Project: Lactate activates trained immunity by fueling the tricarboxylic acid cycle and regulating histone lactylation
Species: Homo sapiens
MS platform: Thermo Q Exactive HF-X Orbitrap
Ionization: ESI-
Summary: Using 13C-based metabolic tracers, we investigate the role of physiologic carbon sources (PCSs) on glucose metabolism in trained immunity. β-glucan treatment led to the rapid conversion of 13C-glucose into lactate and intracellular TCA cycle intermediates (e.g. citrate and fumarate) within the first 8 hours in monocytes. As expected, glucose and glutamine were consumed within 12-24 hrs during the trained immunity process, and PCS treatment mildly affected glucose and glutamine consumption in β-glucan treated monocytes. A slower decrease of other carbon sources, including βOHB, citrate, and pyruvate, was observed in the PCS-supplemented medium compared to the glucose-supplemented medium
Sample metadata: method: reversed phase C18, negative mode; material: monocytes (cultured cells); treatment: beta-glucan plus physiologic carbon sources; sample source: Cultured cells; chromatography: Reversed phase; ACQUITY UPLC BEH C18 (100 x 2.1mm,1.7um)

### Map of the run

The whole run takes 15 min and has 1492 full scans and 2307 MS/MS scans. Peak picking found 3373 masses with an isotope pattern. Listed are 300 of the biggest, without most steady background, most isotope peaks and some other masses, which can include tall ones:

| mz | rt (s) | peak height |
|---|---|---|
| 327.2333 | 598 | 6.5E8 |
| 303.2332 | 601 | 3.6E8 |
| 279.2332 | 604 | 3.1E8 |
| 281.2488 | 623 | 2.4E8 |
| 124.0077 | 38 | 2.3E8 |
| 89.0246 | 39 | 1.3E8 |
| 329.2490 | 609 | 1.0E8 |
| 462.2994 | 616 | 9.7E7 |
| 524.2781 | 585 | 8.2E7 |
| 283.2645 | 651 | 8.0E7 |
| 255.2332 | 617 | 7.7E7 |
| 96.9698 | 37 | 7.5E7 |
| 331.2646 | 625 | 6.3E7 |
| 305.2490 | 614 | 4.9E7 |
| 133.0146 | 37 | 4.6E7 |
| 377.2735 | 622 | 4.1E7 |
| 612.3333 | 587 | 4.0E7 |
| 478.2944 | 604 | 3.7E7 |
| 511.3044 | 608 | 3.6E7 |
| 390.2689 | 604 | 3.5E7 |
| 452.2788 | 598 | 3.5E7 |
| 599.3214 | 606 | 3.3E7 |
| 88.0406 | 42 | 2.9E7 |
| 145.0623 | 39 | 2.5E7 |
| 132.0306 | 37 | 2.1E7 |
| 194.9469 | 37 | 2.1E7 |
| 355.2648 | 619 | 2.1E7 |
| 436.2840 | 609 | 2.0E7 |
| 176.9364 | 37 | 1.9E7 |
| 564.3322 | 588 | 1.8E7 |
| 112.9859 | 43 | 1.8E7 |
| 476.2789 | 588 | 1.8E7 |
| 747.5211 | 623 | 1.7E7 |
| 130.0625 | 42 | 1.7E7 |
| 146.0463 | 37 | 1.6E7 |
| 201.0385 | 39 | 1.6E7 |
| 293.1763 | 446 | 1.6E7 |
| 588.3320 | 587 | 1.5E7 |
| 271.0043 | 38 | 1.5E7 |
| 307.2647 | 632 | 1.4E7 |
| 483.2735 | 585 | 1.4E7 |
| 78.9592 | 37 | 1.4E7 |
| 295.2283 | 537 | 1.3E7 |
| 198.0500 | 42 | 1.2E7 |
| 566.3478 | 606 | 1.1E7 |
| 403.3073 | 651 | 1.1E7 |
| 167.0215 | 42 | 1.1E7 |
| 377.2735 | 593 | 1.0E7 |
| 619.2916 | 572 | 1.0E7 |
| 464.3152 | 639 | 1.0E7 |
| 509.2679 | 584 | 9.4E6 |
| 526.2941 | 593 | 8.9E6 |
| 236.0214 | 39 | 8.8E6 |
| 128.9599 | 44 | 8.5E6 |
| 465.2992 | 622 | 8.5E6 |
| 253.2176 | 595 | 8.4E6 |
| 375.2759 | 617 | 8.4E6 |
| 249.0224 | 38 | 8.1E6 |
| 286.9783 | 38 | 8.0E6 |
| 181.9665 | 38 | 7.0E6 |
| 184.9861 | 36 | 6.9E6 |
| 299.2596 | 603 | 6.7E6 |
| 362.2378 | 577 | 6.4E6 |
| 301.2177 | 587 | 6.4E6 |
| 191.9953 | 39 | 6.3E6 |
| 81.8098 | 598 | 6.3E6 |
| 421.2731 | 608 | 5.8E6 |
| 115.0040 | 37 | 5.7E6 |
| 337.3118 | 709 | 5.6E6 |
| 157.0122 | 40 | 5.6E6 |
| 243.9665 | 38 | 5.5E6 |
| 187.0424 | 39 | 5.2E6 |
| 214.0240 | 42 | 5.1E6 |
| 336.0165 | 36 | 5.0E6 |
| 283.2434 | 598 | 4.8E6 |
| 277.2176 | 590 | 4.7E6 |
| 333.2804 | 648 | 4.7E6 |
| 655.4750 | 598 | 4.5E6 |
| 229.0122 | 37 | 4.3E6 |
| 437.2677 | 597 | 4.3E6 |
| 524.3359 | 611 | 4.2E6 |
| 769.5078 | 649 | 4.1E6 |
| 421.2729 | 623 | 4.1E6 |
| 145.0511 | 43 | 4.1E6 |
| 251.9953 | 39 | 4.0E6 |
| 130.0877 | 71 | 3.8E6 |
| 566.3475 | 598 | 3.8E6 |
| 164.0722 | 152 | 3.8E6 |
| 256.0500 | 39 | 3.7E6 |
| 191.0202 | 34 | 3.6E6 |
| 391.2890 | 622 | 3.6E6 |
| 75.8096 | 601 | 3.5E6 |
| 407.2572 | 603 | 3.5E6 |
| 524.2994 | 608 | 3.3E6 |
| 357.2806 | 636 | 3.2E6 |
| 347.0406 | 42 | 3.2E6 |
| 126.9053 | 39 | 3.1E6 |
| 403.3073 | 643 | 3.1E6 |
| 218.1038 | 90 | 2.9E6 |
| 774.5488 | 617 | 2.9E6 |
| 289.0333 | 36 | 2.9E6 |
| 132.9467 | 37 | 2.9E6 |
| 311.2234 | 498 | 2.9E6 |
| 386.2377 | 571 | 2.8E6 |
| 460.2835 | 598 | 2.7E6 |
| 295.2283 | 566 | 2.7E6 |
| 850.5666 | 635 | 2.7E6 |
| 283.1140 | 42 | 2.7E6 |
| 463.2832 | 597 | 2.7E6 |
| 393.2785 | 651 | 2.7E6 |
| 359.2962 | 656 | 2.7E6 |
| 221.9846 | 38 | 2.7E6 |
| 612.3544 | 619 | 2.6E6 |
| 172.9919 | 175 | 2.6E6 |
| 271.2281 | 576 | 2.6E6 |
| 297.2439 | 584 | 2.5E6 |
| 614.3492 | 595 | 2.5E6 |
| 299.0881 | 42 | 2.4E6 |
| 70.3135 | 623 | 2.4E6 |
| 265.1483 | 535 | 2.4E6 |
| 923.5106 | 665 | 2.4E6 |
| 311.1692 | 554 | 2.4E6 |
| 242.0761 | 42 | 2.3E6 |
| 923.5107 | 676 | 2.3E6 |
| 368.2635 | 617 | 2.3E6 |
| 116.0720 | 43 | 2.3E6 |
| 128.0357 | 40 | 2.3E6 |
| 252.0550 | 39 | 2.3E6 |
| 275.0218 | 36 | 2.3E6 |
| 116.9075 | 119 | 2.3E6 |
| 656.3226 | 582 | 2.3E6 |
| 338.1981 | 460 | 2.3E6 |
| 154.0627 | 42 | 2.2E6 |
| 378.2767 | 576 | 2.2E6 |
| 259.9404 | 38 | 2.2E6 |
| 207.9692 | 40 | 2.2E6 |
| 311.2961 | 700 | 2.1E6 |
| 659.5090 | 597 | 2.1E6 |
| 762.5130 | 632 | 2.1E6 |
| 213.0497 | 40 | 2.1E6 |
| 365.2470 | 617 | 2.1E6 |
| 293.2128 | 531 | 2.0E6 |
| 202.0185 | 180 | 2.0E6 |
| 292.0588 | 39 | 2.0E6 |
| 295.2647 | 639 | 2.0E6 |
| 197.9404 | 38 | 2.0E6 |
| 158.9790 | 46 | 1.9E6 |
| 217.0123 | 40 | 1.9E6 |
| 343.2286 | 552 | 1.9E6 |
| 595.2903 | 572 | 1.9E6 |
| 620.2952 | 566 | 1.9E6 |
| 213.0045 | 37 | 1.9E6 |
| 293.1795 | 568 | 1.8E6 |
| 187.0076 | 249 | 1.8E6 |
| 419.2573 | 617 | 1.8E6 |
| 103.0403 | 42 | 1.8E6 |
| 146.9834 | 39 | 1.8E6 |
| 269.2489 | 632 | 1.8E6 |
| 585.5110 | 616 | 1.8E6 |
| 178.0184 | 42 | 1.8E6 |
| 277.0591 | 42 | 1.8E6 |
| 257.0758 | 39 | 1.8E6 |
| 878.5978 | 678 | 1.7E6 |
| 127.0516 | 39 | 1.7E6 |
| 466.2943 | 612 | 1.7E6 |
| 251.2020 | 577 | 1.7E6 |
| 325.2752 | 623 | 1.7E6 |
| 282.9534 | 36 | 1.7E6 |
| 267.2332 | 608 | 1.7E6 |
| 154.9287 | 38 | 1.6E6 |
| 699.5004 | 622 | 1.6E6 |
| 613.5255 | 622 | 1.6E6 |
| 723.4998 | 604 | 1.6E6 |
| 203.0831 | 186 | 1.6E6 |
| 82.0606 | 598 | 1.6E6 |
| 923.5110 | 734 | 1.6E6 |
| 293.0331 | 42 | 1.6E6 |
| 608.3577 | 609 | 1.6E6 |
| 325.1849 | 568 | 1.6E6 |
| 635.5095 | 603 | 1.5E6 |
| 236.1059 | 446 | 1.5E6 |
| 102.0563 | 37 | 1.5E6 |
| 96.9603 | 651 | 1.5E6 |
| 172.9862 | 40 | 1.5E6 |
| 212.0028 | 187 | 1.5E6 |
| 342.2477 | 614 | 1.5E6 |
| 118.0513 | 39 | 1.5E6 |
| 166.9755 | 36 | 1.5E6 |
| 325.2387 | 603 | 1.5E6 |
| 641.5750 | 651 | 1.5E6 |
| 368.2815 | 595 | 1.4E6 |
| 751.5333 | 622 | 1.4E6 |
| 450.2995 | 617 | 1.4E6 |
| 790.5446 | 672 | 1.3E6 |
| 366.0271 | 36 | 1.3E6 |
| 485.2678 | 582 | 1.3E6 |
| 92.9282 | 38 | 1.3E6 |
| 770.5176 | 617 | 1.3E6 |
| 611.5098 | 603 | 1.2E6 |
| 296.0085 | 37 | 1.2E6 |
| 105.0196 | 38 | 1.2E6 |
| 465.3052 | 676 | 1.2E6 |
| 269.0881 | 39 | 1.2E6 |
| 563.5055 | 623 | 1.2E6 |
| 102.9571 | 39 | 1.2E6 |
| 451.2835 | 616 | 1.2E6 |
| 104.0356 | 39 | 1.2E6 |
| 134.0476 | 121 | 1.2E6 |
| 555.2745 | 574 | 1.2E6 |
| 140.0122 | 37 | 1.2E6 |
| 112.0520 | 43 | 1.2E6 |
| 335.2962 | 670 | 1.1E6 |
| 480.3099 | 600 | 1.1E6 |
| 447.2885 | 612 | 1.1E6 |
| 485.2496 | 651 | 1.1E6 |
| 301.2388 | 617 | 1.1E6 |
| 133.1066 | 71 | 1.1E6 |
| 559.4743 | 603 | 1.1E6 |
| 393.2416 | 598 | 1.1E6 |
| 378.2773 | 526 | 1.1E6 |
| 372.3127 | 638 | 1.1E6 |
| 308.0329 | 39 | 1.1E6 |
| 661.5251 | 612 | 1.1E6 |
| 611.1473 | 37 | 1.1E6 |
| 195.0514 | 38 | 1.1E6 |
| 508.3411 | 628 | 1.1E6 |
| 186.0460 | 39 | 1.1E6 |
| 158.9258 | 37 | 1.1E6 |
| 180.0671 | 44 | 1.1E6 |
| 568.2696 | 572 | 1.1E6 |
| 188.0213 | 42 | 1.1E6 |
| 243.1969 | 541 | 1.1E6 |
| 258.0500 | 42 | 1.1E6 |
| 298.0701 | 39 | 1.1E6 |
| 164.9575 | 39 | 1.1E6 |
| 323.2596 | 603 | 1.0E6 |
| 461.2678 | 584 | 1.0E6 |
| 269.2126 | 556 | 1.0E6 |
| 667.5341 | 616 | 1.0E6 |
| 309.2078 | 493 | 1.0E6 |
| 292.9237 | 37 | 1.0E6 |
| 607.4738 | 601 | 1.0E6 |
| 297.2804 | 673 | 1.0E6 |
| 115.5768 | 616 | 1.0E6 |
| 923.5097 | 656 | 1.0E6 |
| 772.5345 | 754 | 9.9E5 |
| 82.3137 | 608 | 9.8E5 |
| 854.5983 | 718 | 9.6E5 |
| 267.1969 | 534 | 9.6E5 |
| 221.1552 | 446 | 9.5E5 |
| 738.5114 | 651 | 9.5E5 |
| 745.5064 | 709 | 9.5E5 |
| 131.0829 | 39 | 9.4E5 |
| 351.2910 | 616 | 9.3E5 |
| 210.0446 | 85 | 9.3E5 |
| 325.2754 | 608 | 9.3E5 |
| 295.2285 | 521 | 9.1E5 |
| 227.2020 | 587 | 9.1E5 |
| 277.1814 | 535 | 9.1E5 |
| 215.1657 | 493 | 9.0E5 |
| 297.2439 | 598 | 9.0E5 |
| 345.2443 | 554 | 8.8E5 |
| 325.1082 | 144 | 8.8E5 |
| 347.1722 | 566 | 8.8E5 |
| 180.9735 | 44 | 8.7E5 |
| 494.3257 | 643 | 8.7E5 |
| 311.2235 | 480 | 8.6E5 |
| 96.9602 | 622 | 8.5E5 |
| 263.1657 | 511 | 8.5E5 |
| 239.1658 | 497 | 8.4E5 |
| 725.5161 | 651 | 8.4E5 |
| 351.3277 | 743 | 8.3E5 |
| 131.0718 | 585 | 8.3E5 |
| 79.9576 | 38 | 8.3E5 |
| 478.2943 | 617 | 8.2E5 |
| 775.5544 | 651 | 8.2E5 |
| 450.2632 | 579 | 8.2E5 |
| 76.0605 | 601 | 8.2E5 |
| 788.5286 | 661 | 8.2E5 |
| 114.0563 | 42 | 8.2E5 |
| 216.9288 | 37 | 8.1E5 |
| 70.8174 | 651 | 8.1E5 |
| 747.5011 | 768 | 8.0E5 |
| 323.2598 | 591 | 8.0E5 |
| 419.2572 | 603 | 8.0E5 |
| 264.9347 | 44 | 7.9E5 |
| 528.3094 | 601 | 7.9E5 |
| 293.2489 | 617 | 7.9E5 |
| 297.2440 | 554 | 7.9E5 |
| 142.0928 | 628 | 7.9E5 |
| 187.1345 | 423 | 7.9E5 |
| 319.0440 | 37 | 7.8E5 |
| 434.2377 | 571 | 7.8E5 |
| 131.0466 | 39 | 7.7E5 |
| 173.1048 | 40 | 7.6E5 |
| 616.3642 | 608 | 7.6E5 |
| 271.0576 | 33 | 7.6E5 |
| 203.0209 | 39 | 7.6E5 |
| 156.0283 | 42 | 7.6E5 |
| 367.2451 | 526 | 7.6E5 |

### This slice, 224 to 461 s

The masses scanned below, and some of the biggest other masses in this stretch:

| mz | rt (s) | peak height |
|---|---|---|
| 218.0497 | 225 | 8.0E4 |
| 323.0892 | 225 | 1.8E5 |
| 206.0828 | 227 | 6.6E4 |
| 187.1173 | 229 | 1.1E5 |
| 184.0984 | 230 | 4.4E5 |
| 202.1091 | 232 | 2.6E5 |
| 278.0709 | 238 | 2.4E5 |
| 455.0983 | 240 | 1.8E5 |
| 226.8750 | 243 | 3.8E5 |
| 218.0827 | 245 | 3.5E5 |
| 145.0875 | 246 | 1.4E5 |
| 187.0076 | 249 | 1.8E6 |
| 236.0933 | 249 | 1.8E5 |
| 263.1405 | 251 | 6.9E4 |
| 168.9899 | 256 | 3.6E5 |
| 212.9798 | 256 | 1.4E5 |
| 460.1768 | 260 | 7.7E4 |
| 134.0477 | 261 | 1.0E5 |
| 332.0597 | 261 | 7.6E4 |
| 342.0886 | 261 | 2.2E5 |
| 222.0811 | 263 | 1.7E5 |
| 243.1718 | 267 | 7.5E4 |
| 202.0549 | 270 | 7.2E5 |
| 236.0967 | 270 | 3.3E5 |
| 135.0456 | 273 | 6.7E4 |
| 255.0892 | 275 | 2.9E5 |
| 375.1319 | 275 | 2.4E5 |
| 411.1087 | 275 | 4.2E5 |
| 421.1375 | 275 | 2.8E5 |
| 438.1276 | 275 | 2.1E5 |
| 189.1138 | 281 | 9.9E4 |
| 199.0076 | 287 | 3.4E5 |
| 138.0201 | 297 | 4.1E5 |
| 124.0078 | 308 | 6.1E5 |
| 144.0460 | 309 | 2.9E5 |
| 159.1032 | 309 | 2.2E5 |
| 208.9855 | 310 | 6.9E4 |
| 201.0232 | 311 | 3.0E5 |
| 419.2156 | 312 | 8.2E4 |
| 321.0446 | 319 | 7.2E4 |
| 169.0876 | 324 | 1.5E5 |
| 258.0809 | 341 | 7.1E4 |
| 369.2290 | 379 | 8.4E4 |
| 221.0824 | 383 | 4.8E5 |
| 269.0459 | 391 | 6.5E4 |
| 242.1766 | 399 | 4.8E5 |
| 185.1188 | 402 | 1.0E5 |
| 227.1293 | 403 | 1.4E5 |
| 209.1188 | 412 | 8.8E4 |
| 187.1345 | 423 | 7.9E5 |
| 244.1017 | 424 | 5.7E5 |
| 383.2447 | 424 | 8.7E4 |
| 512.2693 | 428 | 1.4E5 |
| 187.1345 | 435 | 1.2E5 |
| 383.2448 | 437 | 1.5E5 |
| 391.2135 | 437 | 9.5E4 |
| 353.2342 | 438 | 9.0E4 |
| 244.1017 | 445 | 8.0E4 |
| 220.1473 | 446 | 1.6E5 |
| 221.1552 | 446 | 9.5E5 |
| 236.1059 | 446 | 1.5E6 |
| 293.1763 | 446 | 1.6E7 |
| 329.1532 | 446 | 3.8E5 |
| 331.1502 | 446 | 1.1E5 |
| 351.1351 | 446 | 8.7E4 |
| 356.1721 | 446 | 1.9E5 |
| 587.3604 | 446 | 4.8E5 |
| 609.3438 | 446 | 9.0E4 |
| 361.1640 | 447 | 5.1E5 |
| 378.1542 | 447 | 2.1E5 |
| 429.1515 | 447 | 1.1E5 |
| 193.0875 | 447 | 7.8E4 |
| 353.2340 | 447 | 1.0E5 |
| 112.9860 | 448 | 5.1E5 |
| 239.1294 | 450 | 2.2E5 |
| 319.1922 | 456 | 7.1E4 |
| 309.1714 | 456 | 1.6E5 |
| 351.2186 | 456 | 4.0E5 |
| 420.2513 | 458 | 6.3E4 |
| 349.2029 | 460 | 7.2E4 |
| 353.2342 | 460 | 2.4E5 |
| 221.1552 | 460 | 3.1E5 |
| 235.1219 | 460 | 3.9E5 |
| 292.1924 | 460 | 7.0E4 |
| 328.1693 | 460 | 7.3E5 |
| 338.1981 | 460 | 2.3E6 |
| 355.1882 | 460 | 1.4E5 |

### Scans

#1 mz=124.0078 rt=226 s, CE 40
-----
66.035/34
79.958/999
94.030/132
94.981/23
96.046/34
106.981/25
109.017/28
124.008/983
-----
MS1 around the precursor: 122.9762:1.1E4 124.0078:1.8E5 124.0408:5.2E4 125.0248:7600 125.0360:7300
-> Taurine, NCCS(=O)(=O)O; C2H7NO3S, [M-H]-. No standard was run.
Structure candidates for C2H7NO3S [M-H]-, most likely first: Taurine, NCCS(=O)(=O)O: 95% | something else: 5%

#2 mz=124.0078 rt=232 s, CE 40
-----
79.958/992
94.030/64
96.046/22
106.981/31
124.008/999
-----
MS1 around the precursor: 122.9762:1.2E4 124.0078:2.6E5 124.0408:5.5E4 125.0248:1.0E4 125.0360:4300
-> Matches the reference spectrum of Taurine. Formula C2H7NO3S, ion [M-H]-, structure NCCS(=O)(=O)O.
Peak assignments: 124.008 C2H6NO3S- precursor | 106.981 C2H3O3S- (NH3 lost)

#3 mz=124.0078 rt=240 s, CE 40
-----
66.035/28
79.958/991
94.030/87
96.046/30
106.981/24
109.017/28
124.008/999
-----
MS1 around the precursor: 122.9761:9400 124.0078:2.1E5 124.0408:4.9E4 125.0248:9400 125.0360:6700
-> Taurine, NCCS(=O)(=O)O; C2H7NO3S, [M-H]-. No standard was run. Class: Organic sulfonic acids and derivatives.
Structure candidates for C2H7NO3S [M-H]-, most likely first: Taurine, NCCS(=O)(=O)O: 95% | something else: 5%

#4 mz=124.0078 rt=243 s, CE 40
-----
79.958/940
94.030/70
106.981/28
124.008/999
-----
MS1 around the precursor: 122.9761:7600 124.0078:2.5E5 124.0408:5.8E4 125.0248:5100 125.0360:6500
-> [M-H]- of Taurine (C2H7NO3S); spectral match. NCCS(=O)(=O)O.
Peak assignments: 124.008 C2H6NO3S- precursor | 106.981 C2H3O3S- (NH3 lost)

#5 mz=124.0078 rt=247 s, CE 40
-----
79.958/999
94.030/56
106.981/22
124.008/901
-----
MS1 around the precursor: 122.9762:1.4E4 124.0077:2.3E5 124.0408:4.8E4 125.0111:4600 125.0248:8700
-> Taurine, NCCS(=O)(=O)O; C2H7NO3S, [M-H]-. No standard was run.
Structure candidates for C2H7NO3S [M-H]-, most likely first: Taurine, NCCS(=O)(=O)O: 95% | something else: 5%

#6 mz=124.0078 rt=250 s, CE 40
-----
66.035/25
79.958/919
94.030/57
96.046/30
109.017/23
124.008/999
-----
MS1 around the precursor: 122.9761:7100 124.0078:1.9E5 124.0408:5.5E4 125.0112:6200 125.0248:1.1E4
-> Taurine, NCCS(=O)(=O)O; C2H7NO3S, [M-H]-. No standard was run.
Structure candidates for C2H7NO3S [M-H]-, most likely first: Taurine, NCCS(=O)(=O)O: 95% | something else: 5%

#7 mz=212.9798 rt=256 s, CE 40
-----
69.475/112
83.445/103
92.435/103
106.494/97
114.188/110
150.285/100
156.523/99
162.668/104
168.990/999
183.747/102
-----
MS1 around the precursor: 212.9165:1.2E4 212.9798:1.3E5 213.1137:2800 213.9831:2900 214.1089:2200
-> Tentatively PFBA, O=C(O)C(F)(F)C(F)(F)C(F)(F)F (C4HF7O2, [M-H]-). This scan alone may not settle the call.
Peak assignments: 168.990 C3F7- (CO2 lost)
Structure candidates for C4HF7O2 [M-H]-, most likely first: PFBA, O=C(O)C(F)(F)C(F)(F)C(F)(F)F: 61% | 2,3,3,3-tetrafluoro-2-(trifluoromethyl)propanoic acid, O=C(O)C(F)(C(F)(F)F)C(F)(F)F: 4% | something else: 35%

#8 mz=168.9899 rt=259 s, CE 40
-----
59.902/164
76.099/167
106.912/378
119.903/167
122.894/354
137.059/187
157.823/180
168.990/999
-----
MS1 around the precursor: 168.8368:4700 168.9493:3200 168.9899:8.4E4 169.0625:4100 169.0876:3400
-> Likely inorganic or metal-containing ion.

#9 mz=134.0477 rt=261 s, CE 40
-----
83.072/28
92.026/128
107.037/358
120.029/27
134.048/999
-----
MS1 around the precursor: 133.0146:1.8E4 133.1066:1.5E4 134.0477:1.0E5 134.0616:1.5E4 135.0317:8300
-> Composition C5H4N5-; not identified further.
Peak assignments: 134.048 C5H4N5- precursor | 107.037 C4H3N4- (HCN lost) | 92.026 C4H2N3- (CH2N2 lost)

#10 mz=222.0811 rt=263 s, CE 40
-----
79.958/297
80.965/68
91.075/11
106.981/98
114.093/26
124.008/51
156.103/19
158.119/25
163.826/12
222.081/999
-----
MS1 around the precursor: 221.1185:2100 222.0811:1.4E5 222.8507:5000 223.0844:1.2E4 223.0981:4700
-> Likely inorganic or metal-containing ion.

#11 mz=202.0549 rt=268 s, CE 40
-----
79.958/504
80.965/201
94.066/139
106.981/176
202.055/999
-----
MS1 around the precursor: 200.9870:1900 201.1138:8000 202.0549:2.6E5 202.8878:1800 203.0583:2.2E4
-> Composition C8H12NO3S-; not identified further.
Peak assignments: 202.055 C8H12NO3S- precursor | 106.981 C2H3O3S- (C6H9N lost) | 94.066 C6H8N- | 80.965 HO3S-

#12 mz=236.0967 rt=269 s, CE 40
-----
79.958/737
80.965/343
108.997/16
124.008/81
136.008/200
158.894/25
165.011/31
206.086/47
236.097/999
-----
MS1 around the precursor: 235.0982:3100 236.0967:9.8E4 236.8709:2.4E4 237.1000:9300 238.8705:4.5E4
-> Likely formula C9H19NO4S ([M-H]-, ion C9H18NO4S-). Class: Organic sulfonic acids and derivatives.
Peak assignments: 236.097 C9H18NO4S- precursor | 206.086 C8H16NO3S- (CH2O lost) | 136.008 C3H6NO3S- | 124.008 C2H6NO3S- | 80.965 HO3S-

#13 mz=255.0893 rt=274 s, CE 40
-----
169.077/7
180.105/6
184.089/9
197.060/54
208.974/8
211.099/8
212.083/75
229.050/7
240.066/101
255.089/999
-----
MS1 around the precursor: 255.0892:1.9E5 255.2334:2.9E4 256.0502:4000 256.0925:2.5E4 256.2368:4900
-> Composition C13H11N4O2-; not identified further.
Peak assignments: 255.089 C13H11N4O2- precursor | 212.083 C12H10N3O- (HNCO lost) | 211.099 C12H11N4- (CO2 lost) | 184.089 C11H10N3- (C2HNO2 lost) | 169.077 C11H9N2- (C2H2N2O2 lost)

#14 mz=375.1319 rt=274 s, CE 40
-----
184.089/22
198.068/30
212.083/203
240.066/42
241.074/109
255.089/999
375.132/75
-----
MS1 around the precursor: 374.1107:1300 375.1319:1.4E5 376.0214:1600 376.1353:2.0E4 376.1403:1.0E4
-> Level 2: Riboflavin | C17H20N4O6 | [M-H]- | Cc1cc2nc3c(=O)[nH]c(=O)nc-3n(CC(O)C(O)C(O)CO)c2cc1C.
Peak assignments: 375.132 C17H19N4O6- precursor | 212.083 C12H10N3O- | 198.068 C11H8N3O- | 184.089 C11H10N3-

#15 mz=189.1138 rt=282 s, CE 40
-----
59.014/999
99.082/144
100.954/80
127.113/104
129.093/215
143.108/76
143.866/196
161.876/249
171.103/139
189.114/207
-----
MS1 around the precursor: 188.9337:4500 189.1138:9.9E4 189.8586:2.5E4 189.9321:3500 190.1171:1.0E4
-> Composition C9H17O4-; not identified further.
Peak assignments: 189.114 C9H17O4- precursor | 171.103 C9H15O3- (H2O lost) | 143.108 C8H15O2- (CH2O2 lost) | 129.093 C7H13O2- (C2H4O2 lost) | 127.113 C8H15O- (CH2O3 lost) | 99.082 C6H11O- (C3H6O3 lost) | 59.014 C2H3O2-

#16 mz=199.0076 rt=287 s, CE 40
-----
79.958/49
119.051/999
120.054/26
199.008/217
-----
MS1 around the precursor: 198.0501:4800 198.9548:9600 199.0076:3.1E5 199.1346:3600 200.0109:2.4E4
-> Likely formula C8H8O4S ([M-H]-, ion C8H7O4S-).
Peak assignments: 199.008 C8H7O4S- precursor | 119.051 C8H7O- (SO3 lost)
Structure candidates for C8H8O4S [M-H]-, most likely first: (3-ethenylphenyl)oxidanesulfonic acid, C=Cc1cccc(OS(=O)(=O)O)c1: 19% | 4-vinylphenol sulfate, C=Cc1ccc(OS(=O)(=O)O)cc1: 9% | 2-phenylethenyl hydrogen sulfate, O=S(=O)(O)OC=Cc1ccccc1: 4% | something else: 68%

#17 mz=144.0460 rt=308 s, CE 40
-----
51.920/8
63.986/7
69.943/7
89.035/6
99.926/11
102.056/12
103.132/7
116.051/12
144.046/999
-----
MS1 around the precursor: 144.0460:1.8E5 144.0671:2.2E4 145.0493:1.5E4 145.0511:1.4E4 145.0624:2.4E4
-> Likely formula C9H7NO ([M-H]-, ion C9H6NO-).

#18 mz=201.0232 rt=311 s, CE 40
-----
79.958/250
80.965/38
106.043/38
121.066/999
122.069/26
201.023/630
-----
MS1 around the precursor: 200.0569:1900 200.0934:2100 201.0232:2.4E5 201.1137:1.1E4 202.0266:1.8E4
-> Likely formula C8H10O4S ([M-H]-, ion C8H9O4S-).
Peak assignments: 201.023 C8H9O4S- precursor | 121.066 C8H9O- (SO3 lost)
Structure candidates for C8H10O4S [M-H]-, most likely first: 4-ethylphenyl hydrogen sulfate, CCc1ccc(OS(=O)(=O)O)cc1: 20% | 3-ethylphenyl sulfate, CCc1cccc(OS(=O)(=O)O)c1: 5% | 2,5-dimethylphenyl hydrogen sulfate, Cc1ccc(C)c(OS(=O)(=O)O)c1: 3% | something else: 72%

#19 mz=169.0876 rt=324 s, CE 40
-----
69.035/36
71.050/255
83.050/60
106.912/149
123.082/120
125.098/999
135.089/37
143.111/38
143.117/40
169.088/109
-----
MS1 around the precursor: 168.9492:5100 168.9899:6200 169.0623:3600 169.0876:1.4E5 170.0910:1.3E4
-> Ranked ion formulas (unconfirmed): C9H13O3- 0.88. Under C9H13O3-: peaks explained: 125.098 C8H13O-, 123.082 C8H11O-, 83.050 C5H7O-, 71.050 C4H7O-. Precursor loses CO2 to 125.098, CH2O2 to 123.082.

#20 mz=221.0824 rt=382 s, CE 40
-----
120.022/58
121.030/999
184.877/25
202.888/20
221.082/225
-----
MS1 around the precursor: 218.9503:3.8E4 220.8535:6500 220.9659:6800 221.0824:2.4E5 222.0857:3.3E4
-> Likely formula C12H14O4 ([M-H]-, ion C12H13O4-).
Peak assignments: 221.082 C12H13O4- precursor | 121.030 C7H5O2-

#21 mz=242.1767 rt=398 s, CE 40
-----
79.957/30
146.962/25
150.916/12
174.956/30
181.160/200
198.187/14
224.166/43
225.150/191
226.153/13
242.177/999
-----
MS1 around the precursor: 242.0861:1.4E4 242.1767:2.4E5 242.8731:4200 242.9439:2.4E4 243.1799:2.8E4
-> Likely formula C13H25NO3 ([M-H]-, ion C13H24NO3-). Class: Fatty Acyls. This scan alone may not settle the call.
Peak assignments: 242.177 C13H24NO3- precursor | 225.150 C13H21O3- (NH3 lost) | 224.166 C13H22NO2- (H2O lost) | 198.187 C12H24NO- (CO2 lost) | 181.160 C12H21O- (CH3NO2 lost)
Structure candidates for C13H25NO3 [M-H]-, most likely first: 13-amino-13-oxotridecanoic acid, NC(=O)CCCCCCCCCCCC(=O)O (in silico): 17% | something else: 83%

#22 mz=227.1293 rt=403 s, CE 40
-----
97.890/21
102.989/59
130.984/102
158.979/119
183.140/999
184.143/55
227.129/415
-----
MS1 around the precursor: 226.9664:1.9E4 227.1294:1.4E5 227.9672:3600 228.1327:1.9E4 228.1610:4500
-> Likely formula C12H20O4 ([M-H]-, ion C12H19O4-).
Peak assignments: 227.129 C12H19O4- precursor | 183.140 C11H19O2- (CO2 lost)

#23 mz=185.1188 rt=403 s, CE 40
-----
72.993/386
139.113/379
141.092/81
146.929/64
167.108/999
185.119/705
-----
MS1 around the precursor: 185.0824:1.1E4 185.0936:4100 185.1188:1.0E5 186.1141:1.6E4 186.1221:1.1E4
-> Composition C10H17O3-; not identified further.
Peak assignments: 185.119 C10H17O3- precursor | 167.108 C10H15O2- (H2O lost) | 141.092 C8H13O2- (C2H4O lost) | 139.113 C9H15O- (CH2O2 lost) | 72.993 C2HO3-

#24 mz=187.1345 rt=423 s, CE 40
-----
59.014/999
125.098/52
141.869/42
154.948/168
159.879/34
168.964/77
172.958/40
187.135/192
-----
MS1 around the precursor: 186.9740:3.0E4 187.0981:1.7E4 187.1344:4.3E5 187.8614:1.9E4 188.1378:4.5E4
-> Composition C10H19O3-; not identified further.
Peak assignments: 187.135 C10H19O3- precursor | 125.098 C8H13O- (C2H6O2 lost) | 59.014 C2H3O2-

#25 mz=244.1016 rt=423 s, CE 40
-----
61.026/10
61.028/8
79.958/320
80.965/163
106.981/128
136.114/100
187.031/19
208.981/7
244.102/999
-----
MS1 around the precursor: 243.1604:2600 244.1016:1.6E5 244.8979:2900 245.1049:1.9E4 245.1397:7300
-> Tentative composition C11H18NO3S-.
Peak assignments: 244.102 C11H18NO3S- precursor | 136.114 C9H14N- | 106.981 C2H3O3S- | 80.965 HO3S-

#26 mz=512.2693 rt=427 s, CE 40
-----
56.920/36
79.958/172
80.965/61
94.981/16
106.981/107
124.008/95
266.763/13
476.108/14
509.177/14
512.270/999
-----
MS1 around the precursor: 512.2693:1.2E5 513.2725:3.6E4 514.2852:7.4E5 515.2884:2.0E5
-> Likely formula C26H43NO7S ([M-H]-, ion C26H42NO7S-).
Peak assignments: 512.270 C26H42NO7S- precursor | 124.008 C2H6NO3S- | 106.981 C2H3O3S- | 94.981 CH3O3S- | 80.965 HO3S-
Structure candidates for C26H43NO7S [M-H]-, most likely first: CC(C=CC(=O)NCCS(=O)(=O)O)C1CCC2C3C(O)C(O)C4CC(O)CCC4(C)C3CCC12C: 9% | CC(CCC(=O)NCCS(=O)(=O)O)C1CCC2C3C(O)C=C4CC(O)CCC4(C)C3CC(O)C12C (in silico): 4% | something else: 87%

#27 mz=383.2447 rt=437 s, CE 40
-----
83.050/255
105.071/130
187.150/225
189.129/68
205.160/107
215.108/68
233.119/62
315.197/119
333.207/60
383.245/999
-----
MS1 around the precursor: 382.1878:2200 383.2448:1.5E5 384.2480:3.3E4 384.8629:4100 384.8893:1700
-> Likely formula C21H36O6 ([M-H]-, ion C21H35O6-).
Peak assignments: 383.245 C21H35O6- precursor | 333.207 C20H29O4- | 315.197 C20H27O3- | 205.160 C14H21O- | 189.129 C13H17O- | 187.150 C14H19- | 105.071 C8H9- | 83.050 C5H7O-

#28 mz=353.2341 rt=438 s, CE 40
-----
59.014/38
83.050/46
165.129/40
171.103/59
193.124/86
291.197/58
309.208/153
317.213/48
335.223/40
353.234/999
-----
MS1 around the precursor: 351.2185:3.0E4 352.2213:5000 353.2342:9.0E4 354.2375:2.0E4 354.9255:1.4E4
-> Level 3: C20H34O5 | [M-H]- | dinoprost or isomer | CCCCCC(O)C=CC1C(O)CC(O)C1CC=CCCCC(=O)O.
Peak assignments: 353.234 C20H33O5- precursor | 335.223 C20H31O4- (H2O lost) | 317.213 C20H29O3- (2 H2O lost) | 309.208 C18H29O4- (C2H4O lost) | 291.197 C18H27O3- (C2H6O2 lost) | 193.124 C12H17O2- | 171.103 C9H15O3- | 165.129 C11H17O- | 83.050 C5H7O- | 59.014 C2H3O2-

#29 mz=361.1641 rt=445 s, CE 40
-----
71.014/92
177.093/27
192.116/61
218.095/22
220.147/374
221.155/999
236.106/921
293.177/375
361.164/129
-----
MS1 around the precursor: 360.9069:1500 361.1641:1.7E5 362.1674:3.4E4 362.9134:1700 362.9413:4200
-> Ranked ion formulas (unconfirmed): C20H25O6- 0.46.

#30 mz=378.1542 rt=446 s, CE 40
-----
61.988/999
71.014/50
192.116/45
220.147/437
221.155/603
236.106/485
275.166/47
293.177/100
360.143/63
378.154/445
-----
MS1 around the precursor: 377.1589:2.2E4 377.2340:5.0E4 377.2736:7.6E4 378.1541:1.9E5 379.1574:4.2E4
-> Tentative composition C17H25NNaO7-. This ion alone may not settle the call.
Peak assignments: 378.154 C17H25NNaO7- precursor | 360.143 C17H23NNaO6- (H2O lost) | 275.166 C15H24NaO3- | 221.155 C14H21O2- | 71.014 C3H3O2-

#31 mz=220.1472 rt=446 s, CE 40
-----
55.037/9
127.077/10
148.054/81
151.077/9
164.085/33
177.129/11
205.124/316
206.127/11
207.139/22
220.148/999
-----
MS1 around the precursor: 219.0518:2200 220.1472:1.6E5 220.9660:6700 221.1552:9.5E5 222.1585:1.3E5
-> Elutes with scan 30, which has this ion among its fragments, so it may be a piece formed before the scan. From this scan alone: Ranked ion formulas (unconfirmed): C12H18N3O- 0.12. Precursor loses C4H8 to 164.085.

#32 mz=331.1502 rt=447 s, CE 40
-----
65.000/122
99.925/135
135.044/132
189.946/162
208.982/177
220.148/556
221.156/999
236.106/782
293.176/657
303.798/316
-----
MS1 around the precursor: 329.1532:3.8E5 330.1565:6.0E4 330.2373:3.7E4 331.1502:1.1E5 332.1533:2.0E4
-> Likely formula C17H26O4 ([M+Cl]-, ion C17H26ClO4-). The selected precursor is its M+2 isotope peak.

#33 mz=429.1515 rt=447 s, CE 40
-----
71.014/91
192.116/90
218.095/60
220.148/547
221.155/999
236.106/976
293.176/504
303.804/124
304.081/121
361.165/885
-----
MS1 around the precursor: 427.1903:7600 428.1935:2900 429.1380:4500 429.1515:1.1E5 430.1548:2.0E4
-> Ranked ion formulas (unconfirmed): C18H25N2O10- 0.26.

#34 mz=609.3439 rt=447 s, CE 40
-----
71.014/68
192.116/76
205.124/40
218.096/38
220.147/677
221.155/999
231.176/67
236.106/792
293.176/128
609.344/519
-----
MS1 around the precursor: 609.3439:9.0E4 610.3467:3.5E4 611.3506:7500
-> Ranked ion formulas (unconfirmed): C36H49O8- 0.79; C31H49N2O10- 0.09. Top candidate: [M-H]- of C36H50O8. Under C36H49O8-: fragment formulas: 293.176 C17H25O4-, 231.176 C16H23O-, 221.155 C14H21O2-, 205.124 C13H17O2-, 71.014 C3H3O2-.

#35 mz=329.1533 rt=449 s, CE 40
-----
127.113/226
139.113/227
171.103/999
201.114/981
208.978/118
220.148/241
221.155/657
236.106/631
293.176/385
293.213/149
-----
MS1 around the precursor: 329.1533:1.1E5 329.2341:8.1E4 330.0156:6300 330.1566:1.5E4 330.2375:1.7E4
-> Likely formula C17H26O4 ([M+Cl]-, ion C17H26ClO4-). This scan alone may not settle the call.
Peak assignments: 293.176 C17H25O4- (HCl lost) | 221.155 C14H21O2- | 201.114 C10H17O4- | 171.103 C9H15O3- | 139.113 C9H15O- | 127.113 C8H15O-

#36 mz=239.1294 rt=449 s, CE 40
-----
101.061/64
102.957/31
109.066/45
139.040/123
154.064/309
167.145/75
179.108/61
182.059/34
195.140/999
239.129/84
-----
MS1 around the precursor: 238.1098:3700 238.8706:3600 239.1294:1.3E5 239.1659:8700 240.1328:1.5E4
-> Likely formula C13H20O4 ([M-H]-, ion C13H19O4-).
Peak assignments: 239.129 C13H19O4- precursor | 195.140 C12H19O2- (CO2 lost) | 179.108 C11H15O2- (C2H4O2 lost) | 167.145 C11H19O- (C2O3 lost) | 139.040 C7H7O3- | 109.066 C7H9O- | 101.061 C5H9O2-
Structure candidates for C13H20O4 [M-H]-, most likely first: CC(C)CC(=O)C1=C(O)C(CC(C)C)OC1=O: 7% | CC(C)(C)C(=O)C1(O)OC(=O)C=C1C(C)(C)C (in silico): 7% | something else: 86%

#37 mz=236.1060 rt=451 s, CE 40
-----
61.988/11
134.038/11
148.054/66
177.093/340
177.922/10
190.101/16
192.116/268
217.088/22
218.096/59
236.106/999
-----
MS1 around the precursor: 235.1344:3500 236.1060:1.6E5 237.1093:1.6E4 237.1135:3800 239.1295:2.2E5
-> Ranked ion formulas (unconfirmed): C11H14N3O3- 0.66; C9H19NO4P- 0.20. Under C11H14N3O3-: peaks explained: 218.096 C11H12N3O2-, 192.116 C10H14N3O-. Precursor loses H2O to 218.096, CO2 to 192.116.

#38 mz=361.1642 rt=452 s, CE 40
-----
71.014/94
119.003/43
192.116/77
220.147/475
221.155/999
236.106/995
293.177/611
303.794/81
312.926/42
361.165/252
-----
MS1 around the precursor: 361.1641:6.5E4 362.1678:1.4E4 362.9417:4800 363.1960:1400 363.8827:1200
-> Elutes with scan 35, and the two masses fit one molecule, C17H26O4, as [M+Cl]- there and [M-H+HCOONa]- here. Without that clue: Ranked ion formulas (unconfirmed): C20H25O6- 0.25.

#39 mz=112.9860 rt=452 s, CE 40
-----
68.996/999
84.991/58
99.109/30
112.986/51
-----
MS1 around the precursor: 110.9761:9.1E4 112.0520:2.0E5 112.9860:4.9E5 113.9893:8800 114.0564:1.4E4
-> Tentatively Trifluoroacetic acid, O=C(O)C(F)(F)F (C2HF3O2, [M-H]-).
Peak assignments: 112.986 C2F3O2- precursor | 84.991 CF3O- (CO lost) | 68.996 CF3- (CO2 lost)
Structure candidates for C2HF3O2 [M-H]-, most likely first: Trifluoroacetic acid, O=C(O)C(F)(F)F: 56% | 2,2-difluoro-2-hydroxyacetyl fluoride, O=C(F)C(O)(F)F: 10% | fluoro 2,2-difluoroacetate, O=C(OF)C(F)F: 3% | something else: 31%

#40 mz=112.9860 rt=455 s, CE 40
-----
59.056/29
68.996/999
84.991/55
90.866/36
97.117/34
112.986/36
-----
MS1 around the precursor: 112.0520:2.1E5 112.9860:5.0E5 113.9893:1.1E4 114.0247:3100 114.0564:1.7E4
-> Tentatively Trifluoroacetic acid, O=C(O)C(F)(F)F (C2HF3O2, [M-H]-). This scan alone may not settle the call.
Peak assignments: 112.986 C2F3O2- precursor | 84.991 CF3O- (CO lost) | 68.996 CF3- (CO2 lost)
Structure candidates for C2HF3O2 [M-H]-, most likely first: Trifluoroacetic acid, O=C(O)C(F)(F)F: 51% | 2,2-difluoro-2-hydroxyacetyl fluoride, O=C(F)C(O)(F)F: 9% | fluoro 2,2-difluoroacetate, O=C(OF)C(F)F: 3% | something else: 37%

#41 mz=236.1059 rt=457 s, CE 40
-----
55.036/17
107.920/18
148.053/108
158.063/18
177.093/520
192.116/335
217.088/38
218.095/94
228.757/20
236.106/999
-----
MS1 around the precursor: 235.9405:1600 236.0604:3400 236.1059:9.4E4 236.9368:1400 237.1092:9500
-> Ranked ion formulas (unconfirmed): C11H14N3O3- 0.36; C9H19NO4P- 0.18. Precursor loses H2O to 218.095, CO2 to 192.116.

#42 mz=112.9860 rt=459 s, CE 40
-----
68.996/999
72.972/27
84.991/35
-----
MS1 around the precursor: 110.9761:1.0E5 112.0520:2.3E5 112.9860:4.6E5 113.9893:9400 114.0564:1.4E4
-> Likely formula C2HF3O2 ([M-H]-, ion C2F3O2-). This scan alone may not settle the call.
Peak assignments: 68.996 CF3- (CO2 lost)
Structure candidates for C2HF3O2 [M-H]-, most likely first: Trifluoroacetic acid, O=C(O)C(F)(F)F: 43% | 2,2-difluoro-2-hydroxyacetyl fluoride, O=C(F)C(O)(F)F: 6% | something else: 51%

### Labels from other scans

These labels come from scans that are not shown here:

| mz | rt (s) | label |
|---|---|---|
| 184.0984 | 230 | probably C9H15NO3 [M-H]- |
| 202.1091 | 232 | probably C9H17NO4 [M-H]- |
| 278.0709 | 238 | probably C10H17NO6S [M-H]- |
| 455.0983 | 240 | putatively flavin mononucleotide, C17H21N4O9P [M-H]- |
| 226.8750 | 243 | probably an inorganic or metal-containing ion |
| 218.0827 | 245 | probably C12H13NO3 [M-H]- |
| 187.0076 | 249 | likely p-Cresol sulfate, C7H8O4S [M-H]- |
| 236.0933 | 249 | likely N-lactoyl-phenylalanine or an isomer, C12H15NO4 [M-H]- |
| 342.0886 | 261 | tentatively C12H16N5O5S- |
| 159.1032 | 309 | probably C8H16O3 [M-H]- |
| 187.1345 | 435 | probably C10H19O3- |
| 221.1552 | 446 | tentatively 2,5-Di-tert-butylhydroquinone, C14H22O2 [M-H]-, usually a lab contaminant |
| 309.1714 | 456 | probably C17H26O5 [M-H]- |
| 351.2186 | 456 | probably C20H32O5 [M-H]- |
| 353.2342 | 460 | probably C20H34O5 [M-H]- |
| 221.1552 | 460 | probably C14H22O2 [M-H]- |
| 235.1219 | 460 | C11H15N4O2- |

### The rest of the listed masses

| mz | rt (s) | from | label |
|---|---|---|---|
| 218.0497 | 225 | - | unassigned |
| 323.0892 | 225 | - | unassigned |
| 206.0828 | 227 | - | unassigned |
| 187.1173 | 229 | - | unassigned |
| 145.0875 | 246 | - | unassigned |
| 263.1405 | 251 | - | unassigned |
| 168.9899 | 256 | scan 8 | probably an inorganic or metal-containing ion |
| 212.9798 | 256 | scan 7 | tentatively PFBA, C4HF7O2 [M-H]-, usually a lab contaminant |
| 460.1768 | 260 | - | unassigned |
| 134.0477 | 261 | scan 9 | C5H4N5- |
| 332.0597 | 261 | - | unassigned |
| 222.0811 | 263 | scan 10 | probably an inorganic or metal-containing ion |
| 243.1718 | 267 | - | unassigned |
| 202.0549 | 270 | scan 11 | C8H12NO3S- |
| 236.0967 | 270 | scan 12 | probably C9H19NO4S [M-H]- |
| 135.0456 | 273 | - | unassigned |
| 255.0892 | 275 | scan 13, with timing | C13H11N4O2-, probably an in-source fragment of the molecule that gives 375.1319 (putatively Riboflavin) |
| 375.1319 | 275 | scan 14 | putatively Riboflavin, C17H20N4O6 [M-H]- |
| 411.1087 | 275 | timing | probably [M+Cl]- of the molecule that gives 375.1319 (putatively Riboflavin) |
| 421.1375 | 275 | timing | probably [M+HCOO]- of the molecule that gives 375.1319 (putatively Riboflavin) |
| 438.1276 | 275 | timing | probably [M+NO3]- of the molecule that gives 375.1319 (putatively Riboflavin) |
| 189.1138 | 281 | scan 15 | C9H17O4- |
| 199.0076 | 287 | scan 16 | probably C8H8O4S [M-H]- |
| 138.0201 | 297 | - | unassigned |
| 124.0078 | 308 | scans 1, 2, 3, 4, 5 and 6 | Taurine, C2H7NO3S [M-H]- |
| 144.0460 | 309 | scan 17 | probably C9H7NO [M-H]- |
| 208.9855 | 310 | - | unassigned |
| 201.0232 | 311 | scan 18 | probably C8H10O4S [M-H]- |
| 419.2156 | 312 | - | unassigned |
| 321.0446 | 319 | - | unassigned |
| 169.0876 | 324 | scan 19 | unassigned |
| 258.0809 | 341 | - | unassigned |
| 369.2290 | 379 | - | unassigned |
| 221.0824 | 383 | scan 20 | probably C12H14O4 [M-H]- |
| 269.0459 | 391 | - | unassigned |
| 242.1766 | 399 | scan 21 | probably C13H25NO3 [M-H]- |
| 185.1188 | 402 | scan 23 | C10H17O3- |
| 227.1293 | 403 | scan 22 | probably C12H20O4 [M-H]- |
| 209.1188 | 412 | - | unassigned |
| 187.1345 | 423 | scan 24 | C10H19O3- |
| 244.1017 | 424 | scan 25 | tentatively C11H18NO3S- |
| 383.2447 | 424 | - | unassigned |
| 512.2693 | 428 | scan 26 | probably C26H43NO7S [M-H]- |
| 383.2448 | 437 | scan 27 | probably C21H36O6 [M-H]- |
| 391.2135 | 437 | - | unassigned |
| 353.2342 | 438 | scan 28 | tentatively dinoprost or an isomer, C20H34O5 [M-H]- |
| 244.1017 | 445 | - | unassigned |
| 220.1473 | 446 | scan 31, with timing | probably an in-source fragment of the molecule that gives 378.1542 (tentatively C17H25NNaO7-) |
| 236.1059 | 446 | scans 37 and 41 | unassigned |
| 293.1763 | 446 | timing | probably [M-H]- of the molecule that gives 329.1532 (C17H26O4) |
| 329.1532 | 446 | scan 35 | probably C17H26O4 [M+Cl]- |
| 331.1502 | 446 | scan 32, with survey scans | probably an isotope peak of 329.1532 |
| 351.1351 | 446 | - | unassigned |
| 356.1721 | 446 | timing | probably [M+NO3]- of the molecule that gives 329.1532 (C17H26O4) |
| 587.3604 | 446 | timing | probably [2M-H]- of the molecule that gives 329.1532 (C17H26O4) |
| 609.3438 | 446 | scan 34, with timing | probably [2M+Na-2H]- of the molecule that gives 329.1532 (C17H26O4) |
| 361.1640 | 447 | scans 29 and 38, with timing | probably [M-H+HCOONa]- of the molecule that gives 329.1532 (C17H26O4) |
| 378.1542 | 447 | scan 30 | tentatively C17H25NNaO7- |
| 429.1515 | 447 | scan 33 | unassigned |
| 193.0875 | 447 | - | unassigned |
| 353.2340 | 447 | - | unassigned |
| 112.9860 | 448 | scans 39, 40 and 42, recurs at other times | tentatively Trifluoroacetic acid, C2HF3O2 [M-H]-, usually a lab contaminant (perhaps background, or a peak's tail) |
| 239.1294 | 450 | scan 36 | probably C13H20O4 [M-H]- |
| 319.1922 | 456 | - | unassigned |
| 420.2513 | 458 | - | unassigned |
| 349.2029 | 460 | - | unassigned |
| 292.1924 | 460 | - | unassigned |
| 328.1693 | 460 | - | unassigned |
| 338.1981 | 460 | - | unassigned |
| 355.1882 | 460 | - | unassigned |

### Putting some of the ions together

- At 275 s, 5 masses probably come from one molecule, putatively Riboflavin (C17H20N4O6): 375.1319 [M-H]-, 421.1375 [M+HCOO]-, 411.1087 [M+Cl]-, 438.1276 [M+NO3]- and 255.0892 fragment.
- At 446 s, 6 masses probably come from one molecule, C17H26O4: 329.1532 [M+Cl]-, 293.1763 [M-H]-, 356.1721 [M+NO3]-, 361.1640 [M-H+HCOONa]-, 587.3604 [2M-H]- and 609.3438 [2M+Na-2H]-.